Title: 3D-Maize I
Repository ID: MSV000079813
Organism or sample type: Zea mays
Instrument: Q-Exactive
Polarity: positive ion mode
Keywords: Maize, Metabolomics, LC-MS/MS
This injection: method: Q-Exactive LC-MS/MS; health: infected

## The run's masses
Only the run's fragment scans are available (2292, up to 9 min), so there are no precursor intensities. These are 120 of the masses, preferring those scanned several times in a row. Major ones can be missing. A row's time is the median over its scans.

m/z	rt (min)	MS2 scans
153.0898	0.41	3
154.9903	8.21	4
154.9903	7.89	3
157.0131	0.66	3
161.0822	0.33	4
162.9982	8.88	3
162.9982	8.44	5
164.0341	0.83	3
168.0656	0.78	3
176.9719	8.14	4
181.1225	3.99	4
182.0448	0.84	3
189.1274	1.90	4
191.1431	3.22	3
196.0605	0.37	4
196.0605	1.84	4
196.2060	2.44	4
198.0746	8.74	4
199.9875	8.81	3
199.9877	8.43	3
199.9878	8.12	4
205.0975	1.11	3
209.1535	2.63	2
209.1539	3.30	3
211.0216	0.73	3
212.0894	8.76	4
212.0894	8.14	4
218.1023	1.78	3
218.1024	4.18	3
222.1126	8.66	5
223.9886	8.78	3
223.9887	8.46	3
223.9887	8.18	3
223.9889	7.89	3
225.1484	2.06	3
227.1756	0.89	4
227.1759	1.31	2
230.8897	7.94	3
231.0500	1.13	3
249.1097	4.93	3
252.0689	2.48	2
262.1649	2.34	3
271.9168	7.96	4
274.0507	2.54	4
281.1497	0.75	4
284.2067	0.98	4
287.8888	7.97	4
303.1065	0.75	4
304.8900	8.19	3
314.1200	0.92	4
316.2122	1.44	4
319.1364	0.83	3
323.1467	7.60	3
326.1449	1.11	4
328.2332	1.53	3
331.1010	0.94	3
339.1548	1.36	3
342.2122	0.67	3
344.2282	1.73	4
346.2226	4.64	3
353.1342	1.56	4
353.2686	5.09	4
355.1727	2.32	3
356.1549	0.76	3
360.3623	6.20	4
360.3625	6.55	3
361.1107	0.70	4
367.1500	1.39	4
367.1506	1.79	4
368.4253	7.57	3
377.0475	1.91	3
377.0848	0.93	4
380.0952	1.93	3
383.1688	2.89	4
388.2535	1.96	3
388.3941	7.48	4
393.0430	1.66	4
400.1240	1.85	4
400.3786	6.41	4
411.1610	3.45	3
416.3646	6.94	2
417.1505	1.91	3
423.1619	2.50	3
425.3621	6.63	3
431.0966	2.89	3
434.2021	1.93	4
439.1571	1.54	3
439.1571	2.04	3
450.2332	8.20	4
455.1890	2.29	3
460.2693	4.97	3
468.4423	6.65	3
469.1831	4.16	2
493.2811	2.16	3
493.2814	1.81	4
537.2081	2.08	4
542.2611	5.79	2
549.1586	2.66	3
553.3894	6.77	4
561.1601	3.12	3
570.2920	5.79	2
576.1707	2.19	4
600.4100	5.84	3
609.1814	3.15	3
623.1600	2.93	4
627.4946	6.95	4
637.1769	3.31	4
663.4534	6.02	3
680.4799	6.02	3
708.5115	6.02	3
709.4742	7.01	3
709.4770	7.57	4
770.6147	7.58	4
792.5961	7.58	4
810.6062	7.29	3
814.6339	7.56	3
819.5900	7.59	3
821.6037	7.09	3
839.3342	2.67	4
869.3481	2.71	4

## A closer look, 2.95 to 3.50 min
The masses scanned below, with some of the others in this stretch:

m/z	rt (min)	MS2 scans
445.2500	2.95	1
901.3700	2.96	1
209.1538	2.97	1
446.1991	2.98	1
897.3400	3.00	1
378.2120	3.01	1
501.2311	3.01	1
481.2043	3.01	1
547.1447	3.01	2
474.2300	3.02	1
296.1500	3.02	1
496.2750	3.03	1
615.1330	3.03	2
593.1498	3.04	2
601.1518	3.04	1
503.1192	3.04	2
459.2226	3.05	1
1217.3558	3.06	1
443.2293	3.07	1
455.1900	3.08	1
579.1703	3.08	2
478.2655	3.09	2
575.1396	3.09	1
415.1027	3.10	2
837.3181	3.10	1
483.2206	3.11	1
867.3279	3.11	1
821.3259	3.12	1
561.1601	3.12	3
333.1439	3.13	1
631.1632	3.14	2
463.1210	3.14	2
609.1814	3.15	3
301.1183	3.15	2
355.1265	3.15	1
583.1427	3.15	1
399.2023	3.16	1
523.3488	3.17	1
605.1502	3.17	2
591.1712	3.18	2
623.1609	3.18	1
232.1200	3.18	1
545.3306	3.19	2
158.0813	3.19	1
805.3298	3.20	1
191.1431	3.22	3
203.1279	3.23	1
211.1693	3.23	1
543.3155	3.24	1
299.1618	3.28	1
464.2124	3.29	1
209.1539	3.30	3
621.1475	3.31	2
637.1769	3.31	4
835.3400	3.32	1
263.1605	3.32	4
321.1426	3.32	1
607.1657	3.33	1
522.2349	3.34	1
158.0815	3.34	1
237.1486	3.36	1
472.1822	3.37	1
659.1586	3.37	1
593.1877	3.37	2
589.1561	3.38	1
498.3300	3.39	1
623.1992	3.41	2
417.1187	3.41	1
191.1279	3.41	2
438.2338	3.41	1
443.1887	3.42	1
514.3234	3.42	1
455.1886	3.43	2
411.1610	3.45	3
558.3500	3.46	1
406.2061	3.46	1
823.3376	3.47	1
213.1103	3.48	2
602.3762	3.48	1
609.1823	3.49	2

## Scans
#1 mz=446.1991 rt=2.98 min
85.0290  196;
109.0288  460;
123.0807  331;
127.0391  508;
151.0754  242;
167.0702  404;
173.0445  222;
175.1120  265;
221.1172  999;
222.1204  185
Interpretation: Ion formula probably C18H33NNaO10+. Another ion of the same compound would help confirm this. Confidence 0.80.
Annotated peaks: 85.0290: C4H5O2+ | 109.0288: C6H5O2+ | 123.0807: C8H11O+ | 127.0391: C6H7O3+ | 151.0754: C9H11O2+ | 167.0702: C9H11O3+ | 173.0445: C7H9O5+ | 175.1120: C12H15O+ | 221.1172: C13H17O3+

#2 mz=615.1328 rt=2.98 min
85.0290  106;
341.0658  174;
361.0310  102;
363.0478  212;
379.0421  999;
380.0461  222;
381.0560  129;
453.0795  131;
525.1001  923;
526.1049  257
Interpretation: Ion C27H28NaO15+, likely [M+Na]+ of C27H28O15; structure open. Another ion of the same compound would help confirm this. Confidence 0.91.
Annotated peaks: 85.0290: C4H5O2+ | 341.0658: C18H13O7+ | 361.0310: C18H10NaO7+ | 363.0478: C18H12NaO7+ | 379.0421: C18H12NaO8+ | 453.0795: C21H18NaO10+ loss of C6H10O5 | 525.1001: C24H22NaO12+ loss of C3H6O3

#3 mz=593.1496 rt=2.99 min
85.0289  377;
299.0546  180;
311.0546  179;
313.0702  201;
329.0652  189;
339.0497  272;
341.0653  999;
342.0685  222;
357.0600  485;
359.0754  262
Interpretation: Comes out with scan 2, and together they fit one molecule, C27H28O15, as [M+Na]+ there and [M+H]+ here. The ion is then C27H29O15+.
Annotated peaks: 85.0289: C4H5O2+ | 299.0546: C16H11O6+ | 311.0546: C17H11O6+ | 313.0702: C17H13O6+ | 329.0652: C17H13O7+ | 339.0497: C18H11O7+ | 341.0653: C18H13O7+ | 357.0600: C18H13O8+ | 359.0754: C18H15O8+

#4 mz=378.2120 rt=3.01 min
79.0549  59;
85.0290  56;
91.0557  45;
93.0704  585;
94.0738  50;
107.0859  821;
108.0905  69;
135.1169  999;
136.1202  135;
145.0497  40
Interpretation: Ion C17H32NO8+, likely [M+NH4]+ of C17H28O8; structure open. Confidence 0.99.
Annotated peaks: 79.0549: C6H7+ | 85.0290: C4H5O2+ | 93.0704: C7H9+ | 107.0859: C8H11+ | 135.1169: C10H15+ | 145.0497: C6H9O4+

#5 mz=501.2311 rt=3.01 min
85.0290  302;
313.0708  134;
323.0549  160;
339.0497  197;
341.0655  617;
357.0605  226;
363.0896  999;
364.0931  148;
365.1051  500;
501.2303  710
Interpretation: Ion C22H38NaO11+, likely [M+Na]+ of C22H38O11; structure open. Confidence 0.99.
Structure candidates for C22H38O11 [M+Na]+, most likely first: C=CC(C)(CCC=C(C)C)OC1OC(COC2OC(CO)C(O)C(O)C2O)C(O)C(O)C1O (in silico) (9%) | Jasminoside N, CC(C)=CCCC(C)=CCOC1OC(COC2OC(CO)C(O)C(O)C2O)C(O)C(O)C1O (6%) | C=CC(C)(CCC=C(C)C)OC1OC(CO)C(OC2OC(CO)C(O)C(O)C2O)C(O)C1O (6%) | something else (79%)
Annotated peaks: 85.0290: C4H5O2+ | 363.0896: C12H20NaO11+ loss of C10H18 | 365.1051: C12H22NaO11+ loss of C10H16 | 501.2303: C22H38NaO11+ precursor

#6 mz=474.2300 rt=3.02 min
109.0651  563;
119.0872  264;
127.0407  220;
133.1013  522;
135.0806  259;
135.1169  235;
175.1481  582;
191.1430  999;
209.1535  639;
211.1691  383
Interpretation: Ion C22H36NO10+, likely [M+NH4]+ of C22H32O10; structure open. Confidence 0.93.
Annotated peaks: 109.0651: C7H9O+ | 133.1013: C10H13+ | 135.0806: C9H11O+ | 135.1169: C10H15+ | 175.1481: C13H19+ | 191.1430: C13H19O+ | 209.1535: C13H21O2+ | 211.1691: C13H23O2+

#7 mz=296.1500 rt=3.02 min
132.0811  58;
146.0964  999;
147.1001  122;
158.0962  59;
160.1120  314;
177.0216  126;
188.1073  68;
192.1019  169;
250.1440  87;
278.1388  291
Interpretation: Ion formula probably C15H22NO5+. Confidence 0.54.
Structure candidates for C15H21NO5 [M+H]+, most likely first: COCC(=O)N(c1c(C)cccc1CO)C(C)C(=O)OC (26%) | something else (74%)
Annotated peaks: 132.0811: C9H10N+ loss of C6H12O5 | 146.0964: C10H12N+ loss of C5H10O5 | 158.0962: C11H12N+ loss of C4H10O5 | 160.1120: C11H14N+ loss of C4H8O5 | 188.1073: C12H14NO+ loss of C3H8O4 | 192.1019: C11H14NO2+ loss of C4H8O3 | 250.1440: C14H20NO3+ loss of CH2O2 | 278.1388: C15H20NO4+ loss of H2O

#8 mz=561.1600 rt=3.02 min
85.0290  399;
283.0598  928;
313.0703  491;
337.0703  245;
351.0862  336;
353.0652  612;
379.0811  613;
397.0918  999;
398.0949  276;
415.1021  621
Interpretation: cassiaoccidentalin A, CC1OC(c2c(O)cc3oc(-c4ccc(O)cc4)cc(=O)c3c2O)C(OC2OC(C)C(O)C(O)C2O)C(=O)C1O or a close isomer (C27H28O13, [M+H]+). Confidence 0.92. Class: Flavonoids.
Structure candidates for C27H28O13 [M+H]+, most likely first: cassiaoccidentalin A, CC1OC(c2c(O)cc3oc(-c4ccc(O)cc4)cc(=O)c3c2O)C(OC2OC(C)C(O)C(O)C2O)C(=O)C1O (17%) | CC1OC(c2c(O)cc(O)c3c(=O)cc(-c4ccc(O)cc4)oc23)C(OC2OC(C)C(O)C(O)C2O)C(=O)C1O (4%) | something else (79%)
Annotated peaks: 85.0290: C4H5O2+ | 283.0598: C16H11O5+ | 313.0703: C17H13O6+ | 337.0703: C19H13O6+ | 351.0862: C20H15O6+ | 353.0652: C19H13O7+ | 379.0811: C21H15O7+ loss of C6H14O6 | 397.0918: C21H17O8+ loss of C6H12O5 | 415.1021: C21H19O9+ loss of C6H10O4

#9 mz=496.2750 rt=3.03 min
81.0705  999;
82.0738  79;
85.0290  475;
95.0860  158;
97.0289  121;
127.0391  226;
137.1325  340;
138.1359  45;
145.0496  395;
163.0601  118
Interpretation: Elutes with scan 5, and the two masses fit one molecule, C22H38O11, as [M+Na]+ there and [M+NH4]+ here. Tentatively Jasminoside N, CC(C)=CCCC(C)=CCOC1OC(COC2OC(CO)C(O)C(O)C2O)C(O)C(O)C1O or a related isomer (C22H38O11, [M+NH4]+). Confidence 0.51. Class: Prenol lipids.
Structure candidates for C22H38O11 [M+NH4]+, most likely first: Jasminoside N, CC(C)=CCCC(C)=CCOC1OC(COC2OC(CO)C(O)C(O)C2O)C(O)C(O)C1O (12%) | C=CC(C)(CCC=C(C)C)OC1OC(CO)C(OC2OC(CO)C(O)C(O)C2O)C(O)C1O (9%) | CC(C)=CCCC(C)=CCOC1OC(CO)C(OC2OC(CO)C(O)C(O)C2O)C(O)C1O (6%) | C=CC(C)(CCC=C(C)C)OC1OC(COC2OC(CO)C(O)C(O)C2O)C(O)C(O)C1O (in silico) (3%) | something else (70%)
Annotated peaks: 81.0705: C6H9+ | 85.0290: C4H5O2+ | 95.0860: C7H11+ | 97.0289: C5H5O2+ | 127.0391: C6H7O3+ | 137.1325: C10H17+ | 145.0496: C6H9O4+ | 163.0601: C6H11O5+

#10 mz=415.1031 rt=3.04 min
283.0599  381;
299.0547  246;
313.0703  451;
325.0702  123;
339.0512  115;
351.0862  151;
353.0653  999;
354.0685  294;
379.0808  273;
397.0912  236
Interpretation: The ion is C21H19O9+. Confidence 1.00. Class: Flavonoids. Possibly formed in the source.
Annotated peaks: 283.0599: C16H11O5+ loss of C5H8O4 | 299.0547: C16H11O6+ loss of C5H8O3 | 313.0703: C17H13O6+ loss of C4H6O3 | 325.0702: C18H13O6+ loss of C3H6O3 | 339.0512: C18H11O7+ loss of C3H8O2 | 351.0862: C20H15O6+ loss of CH2O2 + H2O | 353.0653: C19H13O7+ loss of C2H6O2 | 379.0808: C21H15O7+ loss of 2 H2O | 397.0912: C21H17O8+ loss of H2O

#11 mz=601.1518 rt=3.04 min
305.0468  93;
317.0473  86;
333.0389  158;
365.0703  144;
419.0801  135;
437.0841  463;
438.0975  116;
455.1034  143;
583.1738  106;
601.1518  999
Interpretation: [M+Na]+ of C27H30O14; probably isovitexin 2''-O-rhamnoside, CC1OC(OC2C(c3c(O)cc4oc(-c5ccc(O)cc5)cc(=O)c4c3O)OC(CO)C(O)C2O)C(O)C(O)C1O or a near isomer. Confidence 0.82. Class: Flavonoids.
Structure candidates for C27H30O14 [M+Na]+, most likely first: isovitexin 2''-O-rhamnoside, CC1OC(OC2C(c3c(O)cc4oc(-c5ccc(O)cc5)cc(=O)c4c3O)OC(CO)C(O)C2O)C(O)C(O)C1O (7%) | Vitexin-2''-O-rhamnoside, CC1OC(OC2C(c3c(O)cc(O)c4c(=O)cc(-c5ccc(O)cc5)oc34)OC(CO)C(O)C2O)C(O)C(O)C1O (4%) | something else (89%)
Annotated peaks: 305.0468: C9H14NaO10+ | 317.0473: C10H14NaO10+ | 333.0389: C17H10NaO6+ | 419.0801: C14H20NaO13+ loss of C13H10O | 437.0841: C21H18NaO9+ loss of C6H12O5 | 601.1518: C27H30NaO14+ precursor

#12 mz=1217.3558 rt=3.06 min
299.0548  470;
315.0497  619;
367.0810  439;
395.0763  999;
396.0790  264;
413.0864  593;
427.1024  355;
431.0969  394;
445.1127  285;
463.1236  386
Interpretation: The ion is C56H65O30+. Confidence 0.96.
Annotated peaks: 299.0548: C16H11O6+ | 315.0497: C16H11O7+ | 367.0810: C20H15O7+ | 395.0763: C21H15O8+ | 413.0864: C21H17O9+ | 427.1024: C22H19O9+ | 431.0969: C21H19O10+ | 445.1127: C22H21O10+ | 463.1236: C22H23O11+

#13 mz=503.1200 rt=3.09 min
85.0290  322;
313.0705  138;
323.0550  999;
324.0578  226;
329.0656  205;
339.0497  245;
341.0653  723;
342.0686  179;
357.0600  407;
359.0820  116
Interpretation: Ion formula probably C24H23O12+. Confidence 0.62.
Annotated peaks: 85.0290: C4H5O2+ | 313.0705: C17H13O6+ loss of C7H10O6 | 323.0550: C18H11O6+ loss of C6H12O6 | 329.0656: C17H13O7+ loss of C7H10O5 | 339.0497: C18H11O7+ loss of C6H12O5 | 341.0653: C18H13O7+ loss of C6H10O5 | 357.0600: C18H13O8+ loss of C6H10O4

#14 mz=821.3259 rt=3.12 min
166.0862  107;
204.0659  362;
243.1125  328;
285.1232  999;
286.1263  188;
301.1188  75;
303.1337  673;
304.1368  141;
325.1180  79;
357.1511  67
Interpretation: Ion C41H49N4O14+, likely [M+H]+ of C41H48N4O14; structure open. Confidence 0.94. Class: Tetrapyrroles and derivatives.
Structure candidates, most likely first: COC(=O)C1C(=O)c2c([nH]c(Cc3[nH]c(C=O)c(C)c3CCOC3OC(CO)C(O)C(O)C3O)c2C)C1c1[nH]c(C=C2NC(=O)C(C3CO3)=C2C)c(C)c1CCC(=O)O as [M+H]+ (in silico) (10%) | Ep-PxB-2, COC(=O)C1C(=O)c2c([nH]c(Cc3[nH]c(C=O)c(C)c3CCOC3OC(CO)C(O)C(O)C3O)c2C)C1c1[nH]c(C=C2NC(=O)C(C(O)CO)=C2C)c(C)c1CCC(=O)O as [M+H-H2O]+ (4%) | COC(=O)C1C(=O)c2c([nH]c(Cc3[nH]c(C=O)c(C)c3CCOC3OC(CO)C=C(O)C3O)c2C)C1c1[nH]c(C=C2NC(=O)C(C(O)CO)=C2C)c(C)c1CCC(=O)O as [M+H]+ (in silico) (3%) | something else (83%)
Annotated peaks: 166.0862: C9H12NO2+ | 204.0659: C11H10NO3+ | 243.1125: C14H15N2O2+ | 285.1232: C16H17N2O3+ | 301.1188: C16H17N2O4+ | 303.1337: C16H19N2O4+ | 325.1180: C18H17N2O4+ | 357.1511: C12H25N2O10+

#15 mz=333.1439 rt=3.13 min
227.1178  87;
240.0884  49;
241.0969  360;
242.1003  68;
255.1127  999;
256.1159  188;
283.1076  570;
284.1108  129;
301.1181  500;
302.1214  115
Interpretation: Ion C17H21N2O5+, likely [M+H]+ of C17H20N2O5; structure open. Confidence 0.96.
Annotated peaks: 227.1178: C14H15N2O+ loss of C3H6O4 | 241.0969: C14H13N2O2+ loss of C3H8O3 | 255.1127: C15H15N2O2+ loss of C2H6O3 | 283.1076: C16H15N2O3+ | 301.1181: C16H17N2O4+ loss of CH4O

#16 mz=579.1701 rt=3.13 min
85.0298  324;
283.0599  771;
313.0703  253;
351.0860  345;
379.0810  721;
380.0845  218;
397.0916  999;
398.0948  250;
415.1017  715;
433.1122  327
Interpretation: Elutes with scan 11, and together they fit one molecule, C27H30O14, as [M+Na]+ there and [M+H]+ here. [M+H]+ of C27H30O14; probably isovitexin 2''-O-rhamnoside, CC1OC(OC2C(c3c(O)cc4oc(-c5ccc(O)cc5)cc(=O)c4c3O)OC(CO)C(O)C2O)C(O)C(O)C1O or a near isomer. Confidence 0.70.
Annotated peaks: 283.0599: C16H11O5+ | 313.0703: C17H13O6+ | 351.0860: C20H15O6+ | 397.0916: C21H17O8+ loss of C6H14O6 | 415.1017: C21H19O9+ loss of C6H12O5 | 433.1122: C21H21O10+ loss of C6H10O4

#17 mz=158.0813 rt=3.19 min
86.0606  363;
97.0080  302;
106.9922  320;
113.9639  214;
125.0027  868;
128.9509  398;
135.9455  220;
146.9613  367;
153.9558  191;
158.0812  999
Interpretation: The ion is C7H12NO3+. Another ion of the same compound would help confirm this. Some main peaks are unassigned, so the spectrum may be mixed.

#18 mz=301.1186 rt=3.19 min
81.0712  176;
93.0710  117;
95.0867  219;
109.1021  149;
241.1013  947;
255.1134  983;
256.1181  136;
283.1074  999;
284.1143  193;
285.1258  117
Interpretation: The ion is C16H17N2O4+. Possibly formed in the source.

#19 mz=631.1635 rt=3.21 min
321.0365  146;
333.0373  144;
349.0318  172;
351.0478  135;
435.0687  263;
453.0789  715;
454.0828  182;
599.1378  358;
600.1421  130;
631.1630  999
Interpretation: Ion C28H32NaO15+, likely [M+Na]+ of C28H32O15; structure open. Confidence 0.98.
Annotated peaks: 321.0365: C16H10NaO6+ | 333.0373: C17H10NaO6+ | 349.0318: C17H10NaO7+ | 351.0478: C17H12NaO7+ | 435.0687: C21H16NaO9+ loss of C7H16O6 | 453.0789: C21H18NaO10+ loss of C7H14O5 | 599.1378: C27H28NaO14+ loss of CH4O | 631.1630: C28H32NaO15+ precursor

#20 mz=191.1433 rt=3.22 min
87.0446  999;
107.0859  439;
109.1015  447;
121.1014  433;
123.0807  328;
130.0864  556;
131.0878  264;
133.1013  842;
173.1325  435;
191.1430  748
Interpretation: The ion is C13H19O+. Confidence 1.00.
Structure candidates for C13H18O [M+H]+, most likely first: 4-(2,6,6-trimethylcyclohex-2-en-1-ylidene)but-3-en-2-one, CC(=O)C=C=C1C(C)=CCCC1(C)C (15%) | 4-(2,4,4-trimethylcyclohexa-1,5-dien-1-yl)but-3-en-2-one, CC(=O)C=CC1=C(C)CC(C)(C)C=C1 (4%) | something else (81%)
Annotated peaks: 107.0859: C8H11+ loss of C5H8O | 109.1015: C8H13+ loss of C5H6O | 121.1014: C9H13+ loss of C4H6O | 123.0807: C8H11O+ loss of C5H8 | 133.1013: C10H13+ loss of C3H6O | 173.1325: C13H17+ loss of H2O | 191.1430: C13H19O+ precursor

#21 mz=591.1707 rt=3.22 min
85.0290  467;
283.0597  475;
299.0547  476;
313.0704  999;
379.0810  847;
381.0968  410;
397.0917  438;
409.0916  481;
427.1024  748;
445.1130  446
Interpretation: Ion C28H31O14+, likely [M+H]+ of C28H30O14; structure open. Confidence 0.75. Class: Flavonoids.
Annotated peaks: 85.0290: C4H5O2+ | 283.0597: C16H11O5+ | 299.0547: C16H11O6+ | 313.0704: C17H13O6+ | 379.0810: C21H15O7+ | 381.0968: C21H17O7+ | 397.0917: C21H17O8+ loss of C7H14O6 | 409.0916: C22H17O8+ loss of C6H14O6 | 427.1024: C22H19O9+ loss of C6H12O5 | 445.1130: C22H21O10+ loss of C6H10O4

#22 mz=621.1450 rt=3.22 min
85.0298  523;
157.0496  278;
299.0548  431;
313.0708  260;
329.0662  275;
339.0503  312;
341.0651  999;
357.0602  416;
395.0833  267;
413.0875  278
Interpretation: Ion C28H29O16+, likely [M+H]+ of C28H28O16; structure open. Confidence 0.92.
Annotated peaks: 157.0496: C7H9O4+ | 299.0548: C16H11O6+ | 313.0708: C17H13O6+ | 329.0662: C17H13O7+ | 339.0503: C18H11O7+ | 341.0651: C18H13O7+ | 357.0602: C18H13O8+ | 395.0833: C14H19O13+ | 413.0875: C21H17O9+

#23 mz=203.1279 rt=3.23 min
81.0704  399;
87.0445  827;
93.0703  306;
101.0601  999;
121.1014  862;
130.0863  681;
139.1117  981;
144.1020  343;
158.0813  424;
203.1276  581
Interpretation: The ion is C10H19O4+. Confidence 1.00.
Annotated peaks: 81.0704: C6H9+ loss of C4H10O4 | 87.0445: C4H7O2+ loss of C6H12O2 | 93.0703: C7H9+ | 101.0601: C5H9O2+ loss of C5H10O2 | 121.1014: C9H13+ | 139.1117: C9H15O+ loss of CH2O2 + H2O | 203.1276: C10H19O4+ precursor

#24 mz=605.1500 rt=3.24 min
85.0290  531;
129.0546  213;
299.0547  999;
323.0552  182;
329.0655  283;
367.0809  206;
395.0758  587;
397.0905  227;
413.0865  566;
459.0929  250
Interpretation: Ion C28H29O15+, likely [M+H]+ of C28H28O15; structure open. Confidence 0.80.
Annotated peaks: 85.0290: C4H5O2+ | 129.0546: C6H9O3+ | 299.0547: C16H11O6+ | 323.0552: C18H11O6+ | 329.0655: C17H13O7+ | 367.0809: C20H15O7+ | 395.0758: C21H15O8+ | 397.0905: C21H17O8+ | 413.0865: C21H17O9+ loss of C7H12O6 | 459.0929: C22H19O11+ loss of C6H10O4

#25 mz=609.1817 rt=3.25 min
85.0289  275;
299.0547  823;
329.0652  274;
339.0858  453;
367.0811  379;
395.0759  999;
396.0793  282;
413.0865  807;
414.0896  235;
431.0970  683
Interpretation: Comes out with scan 19, and the two masses fit one molecule, C28H32O15, as [M+Na]+ there and [M+H]+ here. The ion is then C28H33O15+.
Annotated peaks: 85.0289: C4H5O2+ | 299.0547: C16H11O6+ | 329.0652: C17H13O7+ | 339.0858: C19H15O6+ | 367.0811: C20H15O7+ | 413.0865: C21H17O9+ loss of C7H16O6 | 431.0970: C21H19O10+ loss of C7H14O5

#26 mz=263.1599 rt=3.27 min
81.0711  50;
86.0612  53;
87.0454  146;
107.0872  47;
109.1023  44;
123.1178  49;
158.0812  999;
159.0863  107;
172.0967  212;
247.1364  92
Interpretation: Ion formula probably C11H23N2O5+. Another ion of the same compound would help confirm this. Confidence 0.83.
Annotated peaks: 109.1023: C8H13+ loss of C3H10N2O5 | 123.1178: C9H15+ loss of C2H8N2O5 | 158.0812: C7H12NO3+ loss of C4H11NO2 | 172.0967: C8H14NO3+ loss of C3H9NO2

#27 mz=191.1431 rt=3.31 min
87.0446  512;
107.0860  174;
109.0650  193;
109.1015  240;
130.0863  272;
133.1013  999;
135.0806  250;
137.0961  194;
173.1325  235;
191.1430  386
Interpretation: The ion is C13H19O+. Confidence 1.00.
Structure candidates for C13H18O [M+H]+, most likely first: 4-(2,6,6-trimethylcyclohex-2-en-1-ylidene)but-3-en-2-one, CC(=O)C=C=C1C(C)=CCCC1(C)C (15%) | 4-(2,4,4-trimethylcyclohexa-1,5-dien-1-yl)but-3-en-2-one, CC(=O)C=CC1=C(C)CC(C)(C)C=C1 (4%) | something else (81%)
Annotated peaks: 107.0860: C8H11+ loss of C5H8O | 109.0650: C7H9O+ loss of C6H10 | 109.1015: C8H13+ loss of C5H6O | 133.1013: C10H13+ loss of C3H6O | 135.0806: C9H11O+ loss of C4H8 | 137.0961: C9H13O+ loss of C4H6 | 173.1325: C13H17+ loss of H2O | 191.1430: C13H19O+ precursor

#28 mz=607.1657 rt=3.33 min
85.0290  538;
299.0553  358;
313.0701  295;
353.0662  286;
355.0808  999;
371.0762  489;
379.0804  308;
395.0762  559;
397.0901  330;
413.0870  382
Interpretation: Ion C28H31O15+, likely [M+H]+ of C28H30O15; structure open. Confidence 0.90.
Annotated peaks: 85.0290: C4H5O2+ | 299.0553: C16H11O6+ | 313.0701: C17H13O6+ | 353.0662: C19H13O7+ | 355.0808: C19H15O7+ | 371.0762: C19H15O8+ | 379.0804: C21H15O7+ | 395.0762: C21H15O8+ | 413.0870: C21H17O9+ loss of C7H14O6

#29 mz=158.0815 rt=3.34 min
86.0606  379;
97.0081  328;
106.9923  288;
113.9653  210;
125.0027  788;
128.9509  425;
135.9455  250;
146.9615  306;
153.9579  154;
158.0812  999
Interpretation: The ion is C7H12NO3+. Another ion of the same compound would help confirm this. Some main peaks are unassigned, so the spectrum may be mixed.

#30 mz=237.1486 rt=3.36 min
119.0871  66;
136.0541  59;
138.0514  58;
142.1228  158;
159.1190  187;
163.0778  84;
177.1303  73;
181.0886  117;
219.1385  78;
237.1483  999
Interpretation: The ion is C14H21O3+. A better scan would help confirm this.

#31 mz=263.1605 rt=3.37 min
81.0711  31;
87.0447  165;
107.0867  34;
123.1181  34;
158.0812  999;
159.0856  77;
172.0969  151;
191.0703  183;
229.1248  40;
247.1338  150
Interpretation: Ion formula probably C11H23N2O5+. A better scan would help confirm this. Confidence 0.78.
Annotated peaks: 87.0447: C4H7O2+ loss of C7H16N2O3 | 158.0812: C7H12NO3+ loss of C4H11NO2 | 172.0969: C8H14NO3+ loss of C3H9NO2

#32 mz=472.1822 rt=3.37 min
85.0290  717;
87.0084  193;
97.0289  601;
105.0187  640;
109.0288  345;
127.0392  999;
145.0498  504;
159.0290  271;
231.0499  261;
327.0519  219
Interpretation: Ion C21H30NO11+, likely [M+NH4]+ of C21H26O11; structure open. Confidence 0.96.
Annotated peaks: 85.0290: C4H5O2+ | 87.0084: C3H3O3+ | 97.0289: C5H5O2+ | 105.0187: C3H5O4+ | 109.0288: C6H5O2+ | 127.0392: C6H7O3+ | 145.0498: C6H9O4+ | 159.0290: C6H7O5+ | 231.0499: C9H11O7+

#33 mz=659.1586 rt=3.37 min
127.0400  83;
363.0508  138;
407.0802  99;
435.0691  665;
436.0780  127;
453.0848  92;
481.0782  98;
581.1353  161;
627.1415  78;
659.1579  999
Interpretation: Ion C29H32NaO16+, likely [M+Na]+ of C29H32O16; structure open. Confidence 0.89.
Annotated peaks: 127.0400: C6H7O3+ | 363.0508: C20H11O7+ | 407.0802: C13H20NaO13+ | 435.0691: C21H16NaO9+ | 436.0780: C21H17NaO9+• | 659.1579: C29H32NaO16+ precursor

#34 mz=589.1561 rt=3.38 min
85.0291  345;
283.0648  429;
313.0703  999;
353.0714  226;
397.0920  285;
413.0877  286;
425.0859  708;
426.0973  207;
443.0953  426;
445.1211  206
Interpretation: Ion formula probably C28H29O14+. Confidence 0.81.
Annotated peaks: 85.0291: C4H5O2+ | 313.0703: C17H13O6+ | 353.0714: C12H17O12+ | 397.0920: C21H17O8+ loss of C7H12O6 | 413.0877: C21H17O9+ loss of C7H12O5 | 425.0859: C22H17O9+ loss of C6H12O5 | 426.0973: C22H18O9+•

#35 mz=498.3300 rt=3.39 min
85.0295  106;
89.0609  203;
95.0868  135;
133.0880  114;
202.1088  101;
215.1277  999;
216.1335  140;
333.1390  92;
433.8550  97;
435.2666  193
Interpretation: Ion formula probably C23H48NO10+. A better scan would help confirm this. Confidence 0.66.
Annotated peaks: 85.0295: C4H5O2+ | 215.1277: C11H19O4+

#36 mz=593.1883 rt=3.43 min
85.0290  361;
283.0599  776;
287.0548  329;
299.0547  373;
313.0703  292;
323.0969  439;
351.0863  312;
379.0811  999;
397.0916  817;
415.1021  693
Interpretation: Ion C28H33O14+, likely [M+H]+ of C28H32O14; structure open. Confidence 0.95.
Annotated peaks: 85.0290: C4H5O2+ | 283.0599: C16H11O5+ | 287.0548: C15H11O6+ | 299.0547: C16H11O6+ | 313.0703: C17H13O6+ | 323.0969: C12H19O10+ | 351.0863: C20H15O6+ | 397.0916: C21H17O8+ loss of C7H16O6 | 415.1021: C21H19O9+ loss of C7H14O5

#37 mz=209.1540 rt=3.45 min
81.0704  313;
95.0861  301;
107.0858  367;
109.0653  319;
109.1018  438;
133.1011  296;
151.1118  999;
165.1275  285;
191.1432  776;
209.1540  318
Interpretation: Ion C13H21O2+, likely [M+H]+ of C13H20O2; structure open. Confidence 0.79.
Structure candidates for C13H20O2 [M+H]+, most likely first: CC(=O)C=CC12OC1(C)CCCC2(C)C (11%) | 3,3,5-trimethyl-4-[(E)-3-oxobut-1-enyl]cyclohexan-1-one, CC(=O)C=CC1C(C)CC(=O)CC1(C)C (6%) | something else (83%)
Annotated peaks: 81.0704: C6H9+ loss of C7H12O2 | 95.0861: C7H11+ loss of C6H10O2 | 107.0858: C8H11+ loss of C5H10O2 | 109.0653: C7H9O+ loss of C6H12O | 109.1018: C8H13+ loss of C5H8O2 | 133.1011: C10H13+ loss of C3H8O2 | 151.1118: C10H15O+ loss of C3H6O | 165.1275: C11H17O+ loss of C2H4O | 191.1432: C13H19O+ loss of H2O | 209.1540: C13H21O2+ precursor

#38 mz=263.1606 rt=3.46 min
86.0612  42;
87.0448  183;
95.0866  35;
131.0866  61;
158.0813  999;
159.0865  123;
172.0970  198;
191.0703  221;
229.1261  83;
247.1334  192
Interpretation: Ion formula probably C11H23N2O5+. A better scan would help confirm this. Confidence 0.77.
Annotated peaks: 86.0612: C4H8NO+ loss of C7H15NO4 | 87.0448: C4H7O2+ loss of C7H16N2O3 | 131.0866: C10H11+ | 158.0813: C7H12NO3+ loss of C4H11NO2 | 172.0970: C8H14NO3+ loss of C3H9NO2

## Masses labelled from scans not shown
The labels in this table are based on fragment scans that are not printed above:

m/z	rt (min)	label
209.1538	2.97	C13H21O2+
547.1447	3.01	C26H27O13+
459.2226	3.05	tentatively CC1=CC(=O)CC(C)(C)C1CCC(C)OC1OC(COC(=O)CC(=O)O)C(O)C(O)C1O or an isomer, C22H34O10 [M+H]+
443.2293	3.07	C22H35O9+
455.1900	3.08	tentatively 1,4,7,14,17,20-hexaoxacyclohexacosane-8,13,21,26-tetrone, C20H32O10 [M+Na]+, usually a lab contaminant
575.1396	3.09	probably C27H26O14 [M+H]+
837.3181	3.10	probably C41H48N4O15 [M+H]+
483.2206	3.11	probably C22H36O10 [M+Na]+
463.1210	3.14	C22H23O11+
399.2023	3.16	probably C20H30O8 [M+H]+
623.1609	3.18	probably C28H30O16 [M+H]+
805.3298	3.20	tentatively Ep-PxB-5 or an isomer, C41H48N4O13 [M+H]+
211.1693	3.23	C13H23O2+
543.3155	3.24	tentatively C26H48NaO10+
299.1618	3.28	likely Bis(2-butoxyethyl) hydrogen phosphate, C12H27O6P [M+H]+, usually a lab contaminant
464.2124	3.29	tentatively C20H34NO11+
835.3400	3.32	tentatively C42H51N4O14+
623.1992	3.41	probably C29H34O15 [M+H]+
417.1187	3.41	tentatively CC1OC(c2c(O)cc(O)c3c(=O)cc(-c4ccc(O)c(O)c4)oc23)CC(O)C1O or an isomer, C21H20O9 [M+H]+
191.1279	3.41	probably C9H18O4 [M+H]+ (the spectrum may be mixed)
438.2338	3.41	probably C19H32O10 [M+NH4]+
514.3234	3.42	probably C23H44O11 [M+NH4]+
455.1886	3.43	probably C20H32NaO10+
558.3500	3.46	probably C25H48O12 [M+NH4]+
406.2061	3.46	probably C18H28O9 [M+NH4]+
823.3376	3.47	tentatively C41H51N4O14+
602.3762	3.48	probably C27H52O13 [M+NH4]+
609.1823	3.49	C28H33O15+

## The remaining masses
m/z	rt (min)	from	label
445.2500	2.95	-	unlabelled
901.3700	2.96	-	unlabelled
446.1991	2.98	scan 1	tentatively C18H33NNaO10+
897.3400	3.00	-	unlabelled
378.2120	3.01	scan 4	probably C17H28O8 [M+NH4]+
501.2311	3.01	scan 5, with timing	probably [M+Na]+ of the molecule that gives 496.2750 (tentatively Jasminoside N or an isomer)
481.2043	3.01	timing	probably [M+Na]+ of the molecule that gives 459.2226 (C22H34O10)
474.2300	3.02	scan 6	probably C22H32O10 [M+NH4]+
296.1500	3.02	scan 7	tentatively C15H22NO5+
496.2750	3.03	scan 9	tentatively Jasminoside N or an isomer, C22H38O11 [M+NH4]+
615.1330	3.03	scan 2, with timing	probably [M+Na]+ of the molecule that gives 593.1498 (C27H28O15)
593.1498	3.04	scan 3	probably C27H28O15 [M+H]+
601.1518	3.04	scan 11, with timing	probably [M+Na]+ of the molecule that gives 579.1703 (likely isovitexin 2''-O-rhamnoside or an isomer)
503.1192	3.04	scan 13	tentatively C24H23O12+
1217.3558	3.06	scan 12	C56H65O30+
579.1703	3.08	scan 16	likely isovitexin 2''-O-rhamnoside or an isomer, C27H30O14 [M+H]+
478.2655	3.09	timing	probably [M+NH4]+ of the molecule that gives 483.2206 (C22H36O10)
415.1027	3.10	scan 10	C21H19O9+
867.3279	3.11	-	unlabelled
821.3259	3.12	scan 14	probably C41H48N4O14 [M+H]+
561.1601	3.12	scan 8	cassiaoccidentalin A or an isomer, C27H28O13 [M+H]+
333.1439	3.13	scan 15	probably C17H20N2O5 [M+H]+
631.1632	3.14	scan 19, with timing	probably [M+Na]+ of the molecule that gives 609.1814 (C28H32O15)
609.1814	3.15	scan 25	probably C28H32O15 [M+H]+
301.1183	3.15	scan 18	probably C16H17N2O4+
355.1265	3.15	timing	probably [M+Na]+ of the molecule that gives 333.1439 (C17H20N2O5)
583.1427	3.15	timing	probably [M+Na]+ of the molecule that gives 561.1601 (cassiaoccidentalin A or an isomer)
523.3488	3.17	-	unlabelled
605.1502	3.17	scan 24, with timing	probably [M+H-H2O]+ of the molecule that gives 623.1609 (C28H30O16)
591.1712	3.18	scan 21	probably C28H30O14 [M+H]+
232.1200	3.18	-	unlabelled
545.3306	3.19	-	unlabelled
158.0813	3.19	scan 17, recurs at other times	probably C7H12NO3+ (the spectrum may be mixed) (perhaps background, or a peak's tail)
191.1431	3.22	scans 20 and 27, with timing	probably [M+H-H2O]+ of the molecule that gives 209.1539 (C13H20O2)
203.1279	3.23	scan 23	C10H19O4+
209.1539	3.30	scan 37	probably C13H20O2 [M+H]+
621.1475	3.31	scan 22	probably C28H28O16 [M+H]+
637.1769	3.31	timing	probably [M+H]+ of the molecule that gives 659.1586 (C29H32O16)
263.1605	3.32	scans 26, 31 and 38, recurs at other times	tentatively C11H23N2O5+ (perhaps background, or a peak's tail)
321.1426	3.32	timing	probably [M+Na]+ of the molecule that gives 299.1618 (likely Bis(2-butoxyethyl) hydrogen phosphate), usually a lab contaminant
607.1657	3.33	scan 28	probably C28H30O15 [M+H]+
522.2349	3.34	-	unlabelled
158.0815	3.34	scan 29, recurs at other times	probably C7H12NO3+ (the spectrum may be mixed) (perhaps background, or a peak's tail)
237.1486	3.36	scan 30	probably C14H21O3+
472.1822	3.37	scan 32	probably C21H26O11 [M+NH4]+
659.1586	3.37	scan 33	probably C29H32O16 [M+Na]+
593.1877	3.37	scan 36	probably C28H32O14 [M+H]+
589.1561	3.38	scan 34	tentatively C28H29O14+
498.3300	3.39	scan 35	tentatively C23H48NO10+
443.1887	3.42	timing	probably [M+Na]+ of the molecule that gives 438.2338 (C19H32O10)
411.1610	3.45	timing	probably [M+Na]+ of the molecule that gives 406.2061 (C18H28O9)
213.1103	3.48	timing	probably [M+Na]+ of the molecule that gives 191.1279 (C9H18O4)

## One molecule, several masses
- At 3.03 min, 2 masses probably come from one molecule, tentatively Jasminoside N or an isomer (C22H38O11): 496.2750 [M+NH4]+ and 501.2311 [M+Na]+.
- At 3.04 min, 2 masses probably come from one molecule, C27H28O15: 593.1498 [M+H]+ and 615.1330 [M+Na]+.
- At 3.05 min, 2 masses probably come from one molecule, tentatively CC1=CC(=O)CC(C)(C)C1CCC(C)OC1OC(COC(=O)CC(=O)O)C(O)C(O)C1O or an isomer (C22H34O10): 459.2226 [M+H]+ and 481.2043 [M+Na]+.
- At 3.08 min, 2 masses probably come from one molecule, likely isovitexin 2''-O-rhamnoside or an isomer (C27H30O14): 579.1703 [M+H]+ and 601.1518 [M+Na]+.
- At 3.11 min, 2 masses probably come from one molecule, C22H36O10: 483.2206 [M+Na]+ and 478.2655 [M+NH4]+.
- At 3.12 min, 2 masses probably come from one molecule, cassiaoccidentalin A or an isomer (C27H28O13): 561.1601 [M+H]+ and 583.1427 [M+Na]+.
- At 3.13 min, 2 masses probably come from one molecule, C17H20N2O5: 333.1439 [M+H]+ and 355.1265 [M+Na]+.
- At 3.15 min, 2 masses probably come from one molecule, C28H32O15: 609.1814 [M+H]+ and 631.1632 [M+Na]+.
- At 3.18 min, 2 masses probably come from one molecule, C28H30O16: 623.1609 [M+H]+ and 605.1502 [M+H-H2O]+.
- At 3.28 min, 2 masses probably come from one molecule, likely Bis(2-butoxyethyl) hydrogen phosphate (C12H27O6P), usually a lab contaminant: 299.1618 [M+H]+ and 321.1426 [M+Na]+.
- At 3.30 min, 2 masses probably come from one molecule, C13H20O2: 209.1539 [M+H]+ and 191.1431 [M+H-H2O]+.
- At 3.37 min, 2 masses probably come from one molecule, C29H32O16: 659.1586 [M+Na]+ and 637.1769 [M+H]+.
- At 3.41 min, 2 masses probably come from one molecule, C9H18O4: 191.1279 [M+H]+ and 213.1103 [M+Na]+.
- At 3.41 min, 2 masses probably come from one molecule, C19H32O10: 438.2338 [M+NH4]+ and 443.1887 [M+Na]+.
- At 3.46 min, 2 masses probably come from one molecule, C18H28O9: 406.2061 [M+NH4]+ and 411.1610 [M+Na]+.